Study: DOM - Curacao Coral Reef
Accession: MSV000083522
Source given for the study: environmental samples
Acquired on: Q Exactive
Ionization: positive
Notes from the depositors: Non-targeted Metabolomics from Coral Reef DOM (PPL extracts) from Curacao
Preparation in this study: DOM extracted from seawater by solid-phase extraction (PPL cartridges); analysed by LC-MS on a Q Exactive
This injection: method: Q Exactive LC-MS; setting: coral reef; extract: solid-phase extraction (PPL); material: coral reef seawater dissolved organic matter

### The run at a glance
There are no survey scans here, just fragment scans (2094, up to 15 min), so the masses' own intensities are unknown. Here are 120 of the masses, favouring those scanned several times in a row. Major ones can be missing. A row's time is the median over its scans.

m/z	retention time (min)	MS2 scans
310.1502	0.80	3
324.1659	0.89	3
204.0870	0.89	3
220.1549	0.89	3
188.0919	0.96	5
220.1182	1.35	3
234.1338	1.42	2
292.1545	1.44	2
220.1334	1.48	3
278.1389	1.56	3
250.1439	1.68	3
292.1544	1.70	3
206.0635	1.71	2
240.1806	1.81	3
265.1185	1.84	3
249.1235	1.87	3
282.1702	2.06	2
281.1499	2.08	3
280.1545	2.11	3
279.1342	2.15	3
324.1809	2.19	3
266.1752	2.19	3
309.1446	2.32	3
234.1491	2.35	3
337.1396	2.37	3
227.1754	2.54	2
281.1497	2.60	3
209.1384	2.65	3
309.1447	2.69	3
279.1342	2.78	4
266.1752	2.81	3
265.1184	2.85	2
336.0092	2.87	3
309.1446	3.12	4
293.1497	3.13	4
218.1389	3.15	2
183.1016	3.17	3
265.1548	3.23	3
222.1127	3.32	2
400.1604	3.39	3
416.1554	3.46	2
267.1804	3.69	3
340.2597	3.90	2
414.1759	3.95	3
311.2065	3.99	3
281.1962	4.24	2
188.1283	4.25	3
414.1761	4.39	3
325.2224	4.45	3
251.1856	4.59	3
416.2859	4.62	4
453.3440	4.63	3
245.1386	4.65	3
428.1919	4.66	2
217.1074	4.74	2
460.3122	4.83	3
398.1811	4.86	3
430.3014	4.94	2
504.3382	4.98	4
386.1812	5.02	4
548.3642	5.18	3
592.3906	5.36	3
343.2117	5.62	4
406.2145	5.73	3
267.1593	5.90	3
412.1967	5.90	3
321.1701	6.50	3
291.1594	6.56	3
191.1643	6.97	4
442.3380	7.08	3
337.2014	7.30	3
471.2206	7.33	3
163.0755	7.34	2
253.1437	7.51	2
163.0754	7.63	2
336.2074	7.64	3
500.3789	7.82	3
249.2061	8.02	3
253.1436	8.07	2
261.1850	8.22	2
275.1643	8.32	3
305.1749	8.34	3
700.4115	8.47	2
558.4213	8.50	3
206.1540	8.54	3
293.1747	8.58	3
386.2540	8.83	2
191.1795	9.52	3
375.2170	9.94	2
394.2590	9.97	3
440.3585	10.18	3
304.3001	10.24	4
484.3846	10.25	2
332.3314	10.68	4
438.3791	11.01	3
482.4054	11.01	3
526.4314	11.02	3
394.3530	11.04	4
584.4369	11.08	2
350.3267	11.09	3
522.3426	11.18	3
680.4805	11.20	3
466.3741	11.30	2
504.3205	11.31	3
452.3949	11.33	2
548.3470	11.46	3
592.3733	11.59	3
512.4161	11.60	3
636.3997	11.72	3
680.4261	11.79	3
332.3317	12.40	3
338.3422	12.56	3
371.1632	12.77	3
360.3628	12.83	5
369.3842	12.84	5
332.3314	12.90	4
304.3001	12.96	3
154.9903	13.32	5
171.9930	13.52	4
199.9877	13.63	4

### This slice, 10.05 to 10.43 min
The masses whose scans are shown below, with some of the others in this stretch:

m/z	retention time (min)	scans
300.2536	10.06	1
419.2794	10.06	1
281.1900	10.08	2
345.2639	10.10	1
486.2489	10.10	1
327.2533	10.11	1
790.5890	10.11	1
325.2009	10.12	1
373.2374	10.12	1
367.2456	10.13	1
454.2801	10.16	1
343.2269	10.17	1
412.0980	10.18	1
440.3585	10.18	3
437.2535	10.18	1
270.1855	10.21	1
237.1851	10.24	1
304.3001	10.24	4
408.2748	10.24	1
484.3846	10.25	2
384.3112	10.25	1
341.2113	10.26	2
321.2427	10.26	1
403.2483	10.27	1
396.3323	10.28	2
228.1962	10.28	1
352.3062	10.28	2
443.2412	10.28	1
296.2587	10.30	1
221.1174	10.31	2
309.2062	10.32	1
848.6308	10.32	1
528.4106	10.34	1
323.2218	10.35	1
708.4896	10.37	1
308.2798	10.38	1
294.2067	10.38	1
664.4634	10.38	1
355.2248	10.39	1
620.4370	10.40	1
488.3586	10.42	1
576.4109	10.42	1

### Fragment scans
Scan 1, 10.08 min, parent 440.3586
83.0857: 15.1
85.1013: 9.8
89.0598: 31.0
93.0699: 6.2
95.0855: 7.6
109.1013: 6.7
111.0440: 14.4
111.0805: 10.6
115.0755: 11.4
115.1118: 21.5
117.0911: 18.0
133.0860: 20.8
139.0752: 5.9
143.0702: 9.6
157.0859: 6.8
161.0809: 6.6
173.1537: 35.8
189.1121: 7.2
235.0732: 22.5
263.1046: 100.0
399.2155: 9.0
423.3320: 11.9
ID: Ion C22H50NO7+, likely [M+NH4]+ of C22H46O7; structure open. Estimated probability 0.92. Likely class: Organooxygen compounds. A better scan would help confirm this.
Chance of each structure for C22H46O7 [M+NH4]+: CCCCCCCCOCCOCCOCCOCCOCCOCCOCC, p=0.09 | CCCCCCCCCCOCCOCCOCCOCCOCCOCCO, p=0.07 | other, p=0.84
Peak assignments: 83.0857 C6H11+ | 85.1013 C6H13+ | 89.0598 C4H9O2+ | 93.0699 C7H9+ | 95.0855 C7H11+ | 109.1013 C8H13+ | 111.0440 C6H7O2+ | 111.0805 C7H11O+ | 115.0755 C6H11O2+ | 115.1118 C7H15O+ | 117.0911 C6H13O2+ | 133.0860 C6H13O3+ | 139.0752 C8H11O2+ | 143.0702 C7H11O3+ | 157.0859 C8H13O3+ | 161.0809 C7H13O4+ | 173.1537 C10H21O2+ | 189.1121 C9H17O4+ | 423.3320 C22H47O7+ (loss of NH3)

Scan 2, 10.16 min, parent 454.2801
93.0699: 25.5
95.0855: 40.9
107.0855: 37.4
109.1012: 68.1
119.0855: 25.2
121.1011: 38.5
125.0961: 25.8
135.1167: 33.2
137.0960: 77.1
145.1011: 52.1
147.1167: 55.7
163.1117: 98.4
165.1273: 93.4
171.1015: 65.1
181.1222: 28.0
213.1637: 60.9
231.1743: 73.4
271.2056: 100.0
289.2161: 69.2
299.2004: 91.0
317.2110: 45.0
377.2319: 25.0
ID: Ion C24H40NO7+, likely [M+NH4]+ of C24H36O7; structure open. Estimated probability 0.99.
Peak assignments: 93.0699 C7H9+ | 95.0855 C7H11+ | 107.0855 C8H11+ | 109.1012 C8H13+ | 119.0855 C9H11+ | 121.1011 C9H13+ | 125.0961 C8H13O+ | 135.1167 C10H15+ | 137.0960 C9H13O+ | 145.1011 C11H13+ | 147.1167 C11H15+ | 163.1117 C11H15O+ | 165.1273 C11H17O+ | 171.1015 C9H15O3+ | 181.1222 C11H17O2+ | 213.1637 C16H21+ | 231.1743 C16H23O+ | 271.2056 C19H27O+ | 289.2161 C19H29O2+ | 317.2110 C20H29O3+ | 377.2319 C22H33O5+ (loss of C2H7NO2)

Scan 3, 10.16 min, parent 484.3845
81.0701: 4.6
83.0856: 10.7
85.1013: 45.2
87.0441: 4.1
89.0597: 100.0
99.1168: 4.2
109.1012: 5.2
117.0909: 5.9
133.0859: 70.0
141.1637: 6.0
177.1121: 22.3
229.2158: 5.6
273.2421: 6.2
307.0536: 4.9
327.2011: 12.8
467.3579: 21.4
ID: Ion C24H54NO8+, likely [M+NH4]+ of C24H50O8; structure open. Estimated probability 0.99.
Chance of each structure for C24H50O8 [M+NH4]+: CCCCCCCCCCOCCOCCOCCOCCOCCOCCOCCO, p=0.50 | other, p=0.50
Peak assignments: 81.0701 C6H9+ | 83.0856 C6H11+ | 85.1013 C6H13+ | 87.0441 C4H7O2+ | 89.0597 C4H9O2+ | 99.1168 C7H15+ | 109.1012 C8H13+ | 117.0909 C6H13O2+ | 133.0859 C6H13O3+ | 141.1637 C10H21+ | 177.1121 C8H17O4+ | 229.2158 C14H29O2+ | 327.2011 C14H31O8+ | 467.3579 C24H51O8+ (loss of NH3)

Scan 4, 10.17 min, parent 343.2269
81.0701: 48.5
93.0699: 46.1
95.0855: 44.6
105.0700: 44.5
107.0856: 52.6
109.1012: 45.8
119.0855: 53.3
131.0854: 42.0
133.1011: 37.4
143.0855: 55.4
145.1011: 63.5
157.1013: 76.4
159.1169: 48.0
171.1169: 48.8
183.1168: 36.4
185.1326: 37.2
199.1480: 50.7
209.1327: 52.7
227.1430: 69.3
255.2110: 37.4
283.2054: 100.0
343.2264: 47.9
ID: Ion formula C22H31O3+; adduct and structure open. Estimated probability 1.00.
Peak assignments: 81.0701 C6H9+ | 93.0699 C7H9+ | 95.0855 C7H11+ | 105.0700 C8H9+ | 107.0856 C8H11+ | 109.1012 C8H13+ | 119.0855 C9H11+ | 131.0854 C10H11+ | 133.1011 C10H13+ | 143.0855 C11H11+ | 145.1011 C11H13+ | 157.1013 C12H13+ | 159.1169 C12H15+ | 171.1169 C13H15+ | 183.1168 C14H15+ | 185.1326 C14H17+ | 199.1480 C15H19+ | 209.1327 C16H17+ | 227.1430 C16H19O+ | 255.2110 C19H27+ (loss of C3H4O3) | 283.2054 C20H27O+ (loss of C2H4O2) | 343.2264 C22H31O3+ (precursor)

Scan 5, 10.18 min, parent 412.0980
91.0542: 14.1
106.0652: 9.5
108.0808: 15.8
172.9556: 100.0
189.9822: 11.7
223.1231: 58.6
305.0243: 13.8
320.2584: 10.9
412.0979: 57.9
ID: Ion C22H20Cl2N3O+, likely [M+H]+ of C22H19Cl2N3O; structure open. Estimated probability 0.97. Likely class: Benzene and substituted derivatives.
Peak assignments: 91.0542 C7H7+ | 106.0652 C7H8N+ | 108.0808 C7H10N+ | 172.9556 C7H3Cl2O+ | 189.9822 C7H6Cl2NO+ | 223.1231 C15H15N2+ | 305.0243 C15H11Cl2N2O+ | 412.0979 C22H20Cl2N3O+ (precursor)

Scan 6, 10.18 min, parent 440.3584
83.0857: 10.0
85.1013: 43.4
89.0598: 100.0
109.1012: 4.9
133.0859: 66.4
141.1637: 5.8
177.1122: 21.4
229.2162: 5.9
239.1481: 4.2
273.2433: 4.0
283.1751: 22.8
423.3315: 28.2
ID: Ion C22H50NO7+, likely [M+NH4]+ of C22H46O7; structure open. Estimated probability 1.00.
Chance of each structure for C22H46O7 [M+NH4]+: CCCCCCCCCCOCCOCCOCCOCCOCCOCCO, p=0.44 | CC(C)CCCCCCCOCCOCCOCCOCCOCCOCCO, p=0.05 | other, p=0.51
Peak assignments: 83.0857 C6H11+ | 85.1013 C6H13+ | 89.0598 C4H9O2+ | 109.1012 C8H13+ | 133.0859 C6H13O3+ | 141.1637 C10H21+ | 177.1122 C8H17O4+ | 229.2162 C14H29O2+ | 239.1481 C10H23O6+ | 283.1751 C12H27O7+ | 423.3315 C22H47O7+ (loss of NH3)

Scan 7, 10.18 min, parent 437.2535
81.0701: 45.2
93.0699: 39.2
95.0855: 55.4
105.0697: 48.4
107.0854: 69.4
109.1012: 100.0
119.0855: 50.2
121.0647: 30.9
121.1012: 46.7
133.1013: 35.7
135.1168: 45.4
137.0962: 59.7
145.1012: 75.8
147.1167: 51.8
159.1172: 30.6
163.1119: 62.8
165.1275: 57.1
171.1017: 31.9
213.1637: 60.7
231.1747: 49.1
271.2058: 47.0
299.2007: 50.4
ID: Elutes with scan 2, and together they fit one molecule, C24H36O7, as [M+NH4]+ there and [M+H]+ here. The ion is then C24H37O7+.
Peak assignments: 81.0701 C6H9+ | 93.0699 C7H9+ | 95.0855 C7H11+ | 105.0697 C8H9+ | 107.0854 C8H11+ | 109.1012 C8H13+ | 119.0855 C9H11+ | 121.0647 C8H9O+ | 121.1012 C9H13+ | 133.1013 C10H13+ | 135.1168 C10H15+ | 137.0962 C9H13O+ | 145.1012 C11H13+ | 147.1167 C11H15+ | 159.1172 C12H15+ | 163.1119 C11H15O+ | 165.1275 C11H17O+ | 171.1017 C9H15O3+ | 213.1637 C16H21+ | 231.1747 C16H23O+ | 271.2058 C19H27O+ | 299.2007 C20H27O2+

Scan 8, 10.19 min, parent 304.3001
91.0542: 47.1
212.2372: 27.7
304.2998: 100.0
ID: [M]+ of C21H38N: Benzododecinium, CCCCCCCCCCCC[N+](C)(C)Cc1ccccc1, or an isomer much like it. Estimated probability 0.97. Likely class: Benzene and substituted derivatives.
Peak assignments: 91.0542 C7H7+ | 212.2372 C14H30N+ (loss of C7H8) | 304.2998 C21H38N+ (precursor)

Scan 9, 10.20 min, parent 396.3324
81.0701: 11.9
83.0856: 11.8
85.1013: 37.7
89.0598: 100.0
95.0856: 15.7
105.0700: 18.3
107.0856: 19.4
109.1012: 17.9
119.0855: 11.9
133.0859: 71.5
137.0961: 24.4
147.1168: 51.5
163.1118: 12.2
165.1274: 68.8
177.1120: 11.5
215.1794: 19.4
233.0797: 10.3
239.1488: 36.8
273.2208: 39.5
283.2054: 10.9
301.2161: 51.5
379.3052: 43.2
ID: Ion C20H46NO6+, likely [M+NH4]+ of C20H42O6; structure open. A better scan would help confirm this. Estimated probability 0.85.
Chance of each structure for C20H42O6 [M+NH4]+: 2-[2-[2-[2-(2-decoxyethoxy)ethoxy]ethoxy]ethoxy]ethanol, CCCCCCCCCCOCCOCCOCCOCCOCCO, p=0.15 | other, p=0.85
Peak assignments: 81.0701 C6H9+ | 83.0856 C6H11+ | 85.1013 C6H13+ | 89.0598 C4H9O2+ | 95.0856 C7H11+ | 105.0700 C8H9+ | 107.0856 C8H11+ | 109.1012 C8H13+ | 119.0855 C9H11+ | 133.0859 C6H13O3+ | 137.0961 C9H13O+ | 147.1168 C11H15+ | 163.1118 C11H15O+ | 165.1274 C11H17O+ | 177.1120 C8H17O4+ | 215.1794 C16H23+ | 239.1488 C10H23O6+ | 379.3052 C20H43O6+ (loss of NH3)

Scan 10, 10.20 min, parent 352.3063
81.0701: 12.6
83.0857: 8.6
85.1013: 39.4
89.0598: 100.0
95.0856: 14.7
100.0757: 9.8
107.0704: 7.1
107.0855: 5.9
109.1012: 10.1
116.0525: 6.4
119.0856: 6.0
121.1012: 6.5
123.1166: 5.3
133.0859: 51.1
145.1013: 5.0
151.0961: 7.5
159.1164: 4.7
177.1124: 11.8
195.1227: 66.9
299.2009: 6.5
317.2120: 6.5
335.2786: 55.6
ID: Ion C18H42NO5+, likely [M+NH4]+ of C18H38O5; structure open. Estimated probability 0.94.
Chance of each structure for C18H38O5 [M+NH4]+: 2-[2-[2-(2-decoxyethoxy)ethoxy]ethoxy]ethanol, CCCCCCCCCCOCCOCCOCCOCCO, p=0.37 | 2-[2-[2-[2-(8-methylnonoxy)ethoxy]ethoxy]ethoxy]ethanol, CC(C)CCCCCCCOCCOCCOCCOCCO, p=0.05 | other, p=0.58
Peak assignments: 81.0701 C6H9+ | 83.0857 C6H11+ | 85.1013 C6H13+ | 95.0856 C7H11+ | 107.0704 C4H11O3+ | 107.0855 C8H11+ | 109.1012 C8H13+ | 119.0856 C9H11+ | 121.1012 C9H13+ | 123.1166 C9H15+ | 145.1013 C11H13+ | 151.0961 C6H15O4+ | 159.1164 C12H15+ | 195.1227 C8H19O5+ | 335.2786 C18H39O5+ (loss of NH3)

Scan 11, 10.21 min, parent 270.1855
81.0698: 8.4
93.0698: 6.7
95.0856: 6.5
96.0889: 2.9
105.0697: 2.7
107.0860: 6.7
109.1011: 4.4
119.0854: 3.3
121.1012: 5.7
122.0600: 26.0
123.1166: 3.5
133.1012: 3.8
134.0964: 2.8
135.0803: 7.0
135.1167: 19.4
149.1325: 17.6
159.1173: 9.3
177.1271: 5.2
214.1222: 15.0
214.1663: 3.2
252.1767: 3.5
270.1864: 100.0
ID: Ion formula C18H24NO+; adduct and structure open. Estimated probability 0.98.
Peak assignments: 81.0698 C6H9+ | 93.0698 C7H9+ | 95.0856 C7H11+ | 105.0697 C8H9+ | 107.0860 C8H11+ | 109.1011 C8H13+ | 119.0854 C9H11+ | 121.1012 C9H13+ | 122.0600 C7H8NO+ | 123.1166 C9H15+ | 133.1012 C10H13+ | 134.0964 C9H12N+ | 135.0803 C9H11O+ | 135.1167 C10H15+ | 149.1325 C11H17+ | 159.1173 C12H15+ | 177.1271 C12H17O+ (loss of C6H7N) | 214.1222 C14H16NO+ (loss of C4H8) | 270.1864 C18H24NO+ (precursor)

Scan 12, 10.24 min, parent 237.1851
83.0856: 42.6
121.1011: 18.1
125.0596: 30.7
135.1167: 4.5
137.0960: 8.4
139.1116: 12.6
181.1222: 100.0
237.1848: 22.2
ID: Ion C15H25O2+, likely [M+H]+ of C15H24O2; structure open. Estimated probability 0.98.
Chance of each structure for C15H24O2 [M+H]+: BHT-OH, CC1(O)C=C(C(C)(C)C)C(=O)C(C(C)(C)C)=C1, p=0.10 | other, p=0.90
Peak assignments: 83.0856 C6H11+ | 121.1011 C9H13+ | 125.0596 C7H9O2+ | 135.1167 C10H15+ | 137.0960 C9H13O+ | 139.1116 C9H15O+ (loss of C6H10O) | 181.1222 C11H17O2+ (loss of C4H8) | 237.1848 C15H25O2+ (precursor)

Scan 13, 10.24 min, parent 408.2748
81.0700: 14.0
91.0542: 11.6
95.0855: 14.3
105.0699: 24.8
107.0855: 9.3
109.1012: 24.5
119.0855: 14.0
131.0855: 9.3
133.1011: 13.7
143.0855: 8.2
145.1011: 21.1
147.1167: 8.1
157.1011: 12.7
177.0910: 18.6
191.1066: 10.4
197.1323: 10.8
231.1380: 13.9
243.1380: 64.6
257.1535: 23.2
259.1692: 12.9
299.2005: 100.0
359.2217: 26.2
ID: Ion C23H38NO5+, likely [M+NH4]+ of C23H34O5; structure open. Estimated probability 1.00.
Peak assignments: 81.0700 C6H9+ | 91.0542 C7H7+ | 95.0855 C7H11+ | 105.0699 C8H9+ | 107.0855 C8H11+ | 109.1012 C8H13+ | 119.0855 C9H11+ | 131.0855 C10H11+ | 133.1011 C10H13+ | 143.0855 C11H11+ | 145.1011 C11H13+ | 147.1167 C11H15+ | 157.1011 C12H13+ | 177.0910 C11H13O2+ | 191.1066 C12H15O2+ | 197.1323 C15H17+ | 231.1380 C15H19O2+ | 259.1692 C17H23O2+ | 299.2005 C20H27O2+ | 359.2217 C22H31O4+

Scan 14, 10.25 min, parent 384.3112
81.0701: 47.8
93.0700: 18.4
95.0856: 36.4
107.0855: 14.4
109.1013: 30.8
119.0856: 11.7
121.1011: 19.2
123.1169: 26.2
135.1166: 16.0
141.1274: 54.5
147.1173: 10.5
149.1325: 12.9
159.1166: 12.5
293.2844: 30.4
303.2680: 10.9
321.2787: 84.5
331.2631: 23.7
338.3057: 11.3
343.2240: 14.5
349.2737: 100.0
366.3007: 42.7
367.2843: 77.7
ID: Ion formula C22H42NO4+; adduct and structure open. Estimated probability 0.99.
Peak assignments: 81.0701 C6H9+ | 93.0700 C7H9+ | 95.0856 C7H11+ | 107.0855 C8H11+ | 109.1013 C8H13+ | 119.0856 C9H11+ | 121.1011 C9H13+ | 123.1169 C9H15+ | 135.1166 C10H15+ | 141.1274 C9H17O+ | 147.1173 C11H15+ | 149.1325 C11H17+ | 159.1166 C12H15+ | 293.2844 C20H37O+ (loss of C2H5NO3) | 303.2680 C21H35O+ | 321.2787 C21H37O2+ (loss of CH5NO2) | 331.2631 C22H35O2+ (loss of 2 H2O + NH3) | 338.3057 C21H40NO2+ (loss of CH2O2) | 349.2737 C22H37O3+ (loss of H2O + NH3) | 366.3007 C22H40NO3+ (loss of H2O) | 367.2843 C22H39O4+ (loss of NH3)

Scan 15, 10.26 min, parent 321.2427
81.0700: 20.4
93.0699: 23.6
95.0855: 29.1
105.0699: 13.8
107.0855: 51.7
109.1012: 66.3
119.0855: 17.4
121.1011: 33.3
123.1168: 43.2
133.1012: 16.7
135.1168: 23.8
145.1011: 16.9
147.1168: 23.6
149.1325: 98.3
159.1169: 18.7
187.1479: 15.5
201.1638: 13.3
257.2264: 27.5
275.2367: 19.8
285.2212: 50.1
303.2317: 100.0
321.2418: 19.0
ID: Ion formula C20H33O3+; adduct and structure open. Estimated probability 1.00.
Peak assignments: 81.0700 C6H9+ | 93.0699 C7H9+ | 95.0855 C7H11+ | 105.0699 C8H9+ | 107.0855 C8H11+ | 109.1012 C8H13+ | 119.0855 C9H11+ | 121.1011 C9H13+ | 123.1168 C9H15+ | 133.1012 C10H13+ | 135.1168 C10H15+ | 145.1011 C11H13+ | 147.1168 C11H15+ | 149.1325 C11H17+ | 159.1169 C12H15+ | 187.1479 C14H19+ | 201.1638 C15H21+ | 257.2264 C19H29+ (loss of CH2O2 + H2O) | 275.2367 C19H31O+ (loss of CH2O2) | 285.2212 C20H29O+ (loss of 2 H2O) | 303.2317 C20H31O2+ (loss of H2O) | 321.2418 C20H33O3+ (precursor)

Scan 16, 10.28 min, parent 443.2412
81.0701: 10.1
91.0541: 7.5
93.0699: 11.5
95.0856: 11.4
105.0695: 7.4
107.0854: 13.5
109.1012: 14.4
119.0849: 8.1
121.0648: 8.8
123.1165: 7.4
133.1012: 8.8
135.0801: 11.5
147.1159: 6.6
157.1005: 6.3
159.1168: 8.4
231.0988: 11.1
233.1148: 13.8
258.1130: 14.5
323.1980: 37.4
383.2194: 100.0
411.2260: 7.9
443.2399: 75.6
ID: Ion C24H36NaO6+, likely [M+Na]+ of C24H36O6; structure open. Estimated probability 0.98.
Peak assignments: 81.0701 C6H9+ | 91.0541 C7H7+ | 93.0699 C7H9+ | 95.0856 C7H11+ | 105.0695 C8H9+ | 107.0854 C8H11+ | 109.1012 C8H13+ | 119.0849 C9H11+ | 121.0648 C8H9O+ | 123.1165 C9H15+ | 133.1012 C10H13+ | 135.0801 C9H11O+ | 147.1159 C11H15+ | 157.1005 C12H13+ | 159.1168 C12H15+ | 231.0988 C12H16NaO3+ | 233.1148 C12H18NaO3+ | 323.1980 C20H28NaO2+ | 383.2194 C22H32NaO4+ (loss of C2H4O2) | 443.2399 C24H36NaO6+ (precursor)

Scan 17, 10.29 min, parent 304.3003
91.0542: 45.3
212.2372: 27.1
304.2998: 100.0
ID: [M]+ of C21H38N: Benzododecinium, CCCCCCCCCCCC[N+](C)(C)Cc1ccccc1, or an isomer much like it. Estimated probability 0.97.
Peak assignments: 91.0542 C7H7+ | 212.2372 C14H30N+ (loss of C7H8) | 304.2998 C21H38N+ (precursor)

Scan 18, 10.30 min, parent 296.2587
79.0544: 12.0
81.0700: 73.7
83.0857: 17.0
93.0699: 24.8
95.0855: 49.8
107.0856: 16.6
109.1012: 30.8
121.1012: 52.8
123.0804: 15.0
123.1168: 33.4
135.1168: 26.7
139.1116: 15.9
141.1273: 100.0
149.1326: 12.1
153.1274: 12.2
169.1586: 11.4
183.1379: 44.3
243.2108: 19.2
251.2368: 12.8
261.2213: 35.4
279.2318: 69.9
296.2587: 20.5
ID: Ion formula C18H34NO2+; adduct and structure open. Estimated probability 1.00.
Peak assignments: 79.0544 C6H7+ | 81.0700 C6H9+ | 83.0857 C6H11+ | 93.0699 C7H9+ | 95.0855 C7H11+ | 107.0856 C8H11+ | 109.1012 C8H13+ | 121.1012 C9H13+ | 123.0804 C8H11O+ | 123.1168 C9H15+ | 135.1168 C10H15+ | 139.1116 C9H15O+ | 141.1273 C9H17O+ | 149.1326 C11H17+ | 153.1274 C10H17O+ | 169.1586 C11H21O+ | 183.1379 C11H19O2+ | 243.2108 C18H27+ (loss of 2 H2O + NH3) | 251.2368 C17H31O+ (loss of CH3NO) | 261.2213 C18H29O+ (loss of H2O + NH3) | 279.2318 C18H31O2+ (loss of NH3) | 296.2587 C18H34NO2+ (precursor)

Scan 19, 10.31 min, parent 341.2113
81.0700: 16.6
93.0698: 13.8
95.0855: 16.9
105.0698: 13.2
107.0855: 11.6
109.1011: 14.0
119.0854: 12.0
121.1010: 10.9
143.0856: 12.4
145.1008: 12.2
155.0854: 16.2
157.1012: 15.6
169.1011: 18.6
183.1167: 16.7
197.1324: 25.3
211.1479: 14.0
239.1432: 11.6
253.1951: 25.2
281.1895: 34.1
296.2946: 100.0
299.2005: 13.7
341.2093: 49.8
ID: Ion formula C22H29O3+; adduct and structure open. Estimated probability 0.98.
Peak assignments: 81.0700 C6H9+ | 93.0698 C7H9+ | 95.0855 C7H11+ | 105.0698 C8H9+ | 107.0855 C8H11+ | 109.1011 C8H13+ | 119.0854 C9H11+ | 121.1010 C9H13+ | 143.0856 C11H11+ | 145.1008 C11H13+ | 155.0854 C12H11+ | 157.1012 C12H13+ | 169.1011 C13H13+ | 183.1167 C14H15+ | 197.1324 C15H17+ | 211.1479 C16H19+ | 239.1432 C17H19O+ | 253.1951 C19H25+ (loss of C3H4O3) | 281.1895 C20H25O+ (loss of C2H4O2) | 299.2005 C20H27O2+ (loss of C2H2O) | 341.2093 C22H29O3+ (precursor)

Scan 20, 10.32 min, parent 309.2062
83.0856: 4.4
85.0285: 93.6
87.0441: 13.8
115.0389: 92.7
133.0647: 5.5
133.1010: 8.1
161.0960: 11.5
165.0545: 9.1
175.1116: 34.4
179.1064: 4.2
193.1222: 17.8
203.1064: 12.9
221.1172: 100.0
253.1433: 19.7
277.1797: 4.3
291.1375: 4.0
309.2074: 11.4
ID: Ion formula C18H29O4+; adduct and structure open. Estimated probability 0.97.
Peak assignments: 83.0856 C6H11+ | 85.0285 C4H5O2+ | 87.0441 C4H7O2+ | 115.0389 C5H7O3+ | 133.0647 C9H9O+ | 133.1010 C10H13+ | 161.0960 C11H13O+ | 165.0545 C9H9O3+ | 175.1116 C12H15O+ | 179.1064 C11H15O2+ | 193.1222 C12H17O2+ | 221.1172 C13H17O3+ (loss of C5H12O) | 253.1433 C14H21O4+ (loss of C4H8) | 277.1797 C17H25O3+ (loss of CH4O) | 309.2074 C18H29O4+ (precursor)

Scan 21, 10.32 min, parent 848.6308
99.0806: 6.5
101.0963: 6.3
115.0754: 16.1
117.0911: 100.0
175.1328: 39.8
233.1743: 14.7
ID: [M+NH4]+ of C42H86O15, probably CC(O)COC(C)COC(C)COC(C)COC(C)COC(C)COC(C)COC(C)COC(C)COC(C)COC(C)COC(C)COC(C)COC(C)CO. Estimated probability 0.78.
Chance of each structure for C42H86O15 [M+NH4]+: CC(O)COC(C)COC(C)COC(C)COC(C)COC(C)COC(C)COC(C)COC(C)COC(C)COC(C)COC(C)COC(C)COC(C)CO, p=0.78 | other, p=0.22
Peak assignments: 99.0806 C6H11O+ | 101.0963 C6H13O+ | 115.0754 C6H11O2+ | 117.0911 C6H13O2+ | 175.1328 C9H19O3+ | 233.1743 C12H25O4+

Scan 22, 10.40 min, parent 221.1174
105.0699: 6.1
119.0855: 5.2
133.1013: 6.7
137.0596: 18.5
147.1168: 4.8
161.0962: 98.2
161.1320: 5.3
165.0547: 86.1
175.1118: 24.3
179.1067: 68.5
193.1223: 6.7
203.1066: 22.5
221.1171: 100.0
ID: Ion formula C13H17O3+; adduct and structure open. Estimated probability 1.00.
Peak assignments: 105.0699 C8H9+ | 119.0855 C9H11+ | 133.1013 C10H13+ (loss of C3H4O3) | 137.0596 C8H9O2+ (loss of C5H8O) | 147.1168 C11H15+ (loss of C2H2O3) | 161.0962 C11H13O+ (loss of C2H4O2) | 165.0547 C9H9O3+ (loss of C4H8) | 175.1118 C12H15O+ (loss of CH2O2) | 179.1067 C11H15O2+ (loss of C2H2O) | 193.1223 C12H17O2+ (loss of CO) | 203.1066 C13H15O2+ (loss of H2O) | 221.1171 C13H17O3+ (precursor)

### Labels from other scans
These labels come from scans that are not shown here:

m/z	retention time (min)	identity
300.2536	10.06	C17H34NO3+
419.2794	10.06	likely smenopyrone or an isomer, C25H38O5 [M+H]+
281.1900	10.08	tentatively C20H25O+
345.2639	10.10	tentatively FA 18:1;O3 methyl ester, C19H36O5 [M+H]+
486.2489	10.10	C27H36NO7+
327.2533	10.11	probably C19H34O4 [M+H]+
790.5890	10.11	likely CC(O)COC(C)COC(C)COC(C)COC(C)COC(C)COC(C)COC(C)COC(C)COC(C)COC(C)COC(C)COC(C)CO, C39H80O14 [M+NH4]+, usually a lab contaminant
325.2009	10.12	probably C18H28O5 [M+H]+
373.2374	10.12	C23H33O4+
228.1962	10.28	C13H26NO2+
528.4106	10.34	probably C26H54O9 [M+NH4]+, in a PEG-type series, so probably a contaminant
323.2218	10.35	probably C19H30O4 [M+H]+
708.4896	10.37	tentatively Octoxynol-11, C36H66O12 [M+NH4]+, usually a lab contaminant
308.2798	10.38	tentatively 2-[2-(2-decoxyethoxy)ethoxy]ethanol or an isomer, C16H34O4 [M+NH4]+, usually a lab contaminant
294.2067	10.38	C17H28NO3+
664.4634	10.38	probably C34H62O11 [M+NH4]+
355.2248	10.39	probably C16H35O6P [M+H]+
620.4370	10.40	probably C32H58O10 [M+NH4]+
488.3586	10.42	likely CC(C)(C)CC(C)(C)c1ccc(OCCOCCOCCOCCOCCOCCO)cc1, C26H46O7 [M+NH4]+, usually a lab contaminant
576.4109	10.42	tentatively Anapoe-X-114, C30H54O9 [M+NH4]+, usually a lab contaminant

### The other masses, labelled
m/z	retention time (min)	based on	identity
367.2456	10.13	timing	probably [M+Na]+ of the molecule that gives 345.2639 (tentatively FA 18:1;O3 methyl ester)
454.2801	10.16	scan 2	probably C24H36O7 [M+NH4]+
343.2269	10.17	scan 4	C22H31O3+
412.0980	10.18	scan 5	probably C22H19Cl2N3O [M+H]+
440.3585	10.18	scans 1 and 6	probably C22H46O7 [M+NH4]+, in a PEG-type series, so probably a contaminant
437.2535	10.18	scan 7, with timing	probably [M+H]+ of the molecule that gives 454.2801 (C24H36O7)
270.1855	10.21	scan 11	C18H24NO+
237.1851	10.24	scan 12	probably C15H24O2 [M+H]+
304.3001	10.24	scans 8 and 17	Benzododecinium or an isomer, C21H38N [M]+, usually a lab contaminant
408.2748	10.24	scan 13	probably C23H34O5 [M+NH4]+
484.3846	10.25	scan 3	probably C24H50O8 [M+NH4]+, in a PEG-type series, so probably a contaminant
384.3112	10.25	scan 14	C22H42NO4+
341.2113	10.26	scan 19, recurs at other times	C22H29O3+ (perhaps background, or a peak's tail)
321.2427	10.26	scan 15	C20H33O3+
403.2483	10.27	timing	probably [M+H-H2O]+ of the molecule that gives 443.2412 (C24H36O6)
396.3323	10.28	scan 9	probably C20H42O6 [M+NH4]+, in a PEG-type series, so probably a contaminant
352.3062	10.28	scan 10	probably C18H38O5 [M+NH4]+, in a PEG-type series, so probably a contaminant
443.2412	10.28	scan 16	probably C24H36O6 [M+Na]+
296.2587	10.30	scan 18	C18H34NO2+
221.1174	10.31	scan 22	C13H17O3+
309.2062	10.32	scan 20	C18H29O4+
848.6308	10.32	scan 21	likely CC(O)COC(C)COC(C)COC(C)COC(C)COC(C)COC(C)COC(C)COC(C)COC(C)COC(C)COC(C)COC(C)COC(C)CO, C42H86O15 [M+NH4]+, usually a lab contaminant

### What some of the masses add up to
- At 10.10 min, 2 masses probably come from one molecule, tentatively FA 18:1;O3 methyl ester (C19H36O5): 345.2639 [M+H]+ and 367.2456 [M+Na]+.
- At 10.16 min, 2 masses probably come from one molecule, C24H36O7: 454.2801 [M+NH4]+ and 437.2535 [M+H]+.
- At 10.28 min, 2 masses probably come from one molecule, C24H36O6: 443.2412 [M+Na]+ and 403.2483 [M+H-H2O]+.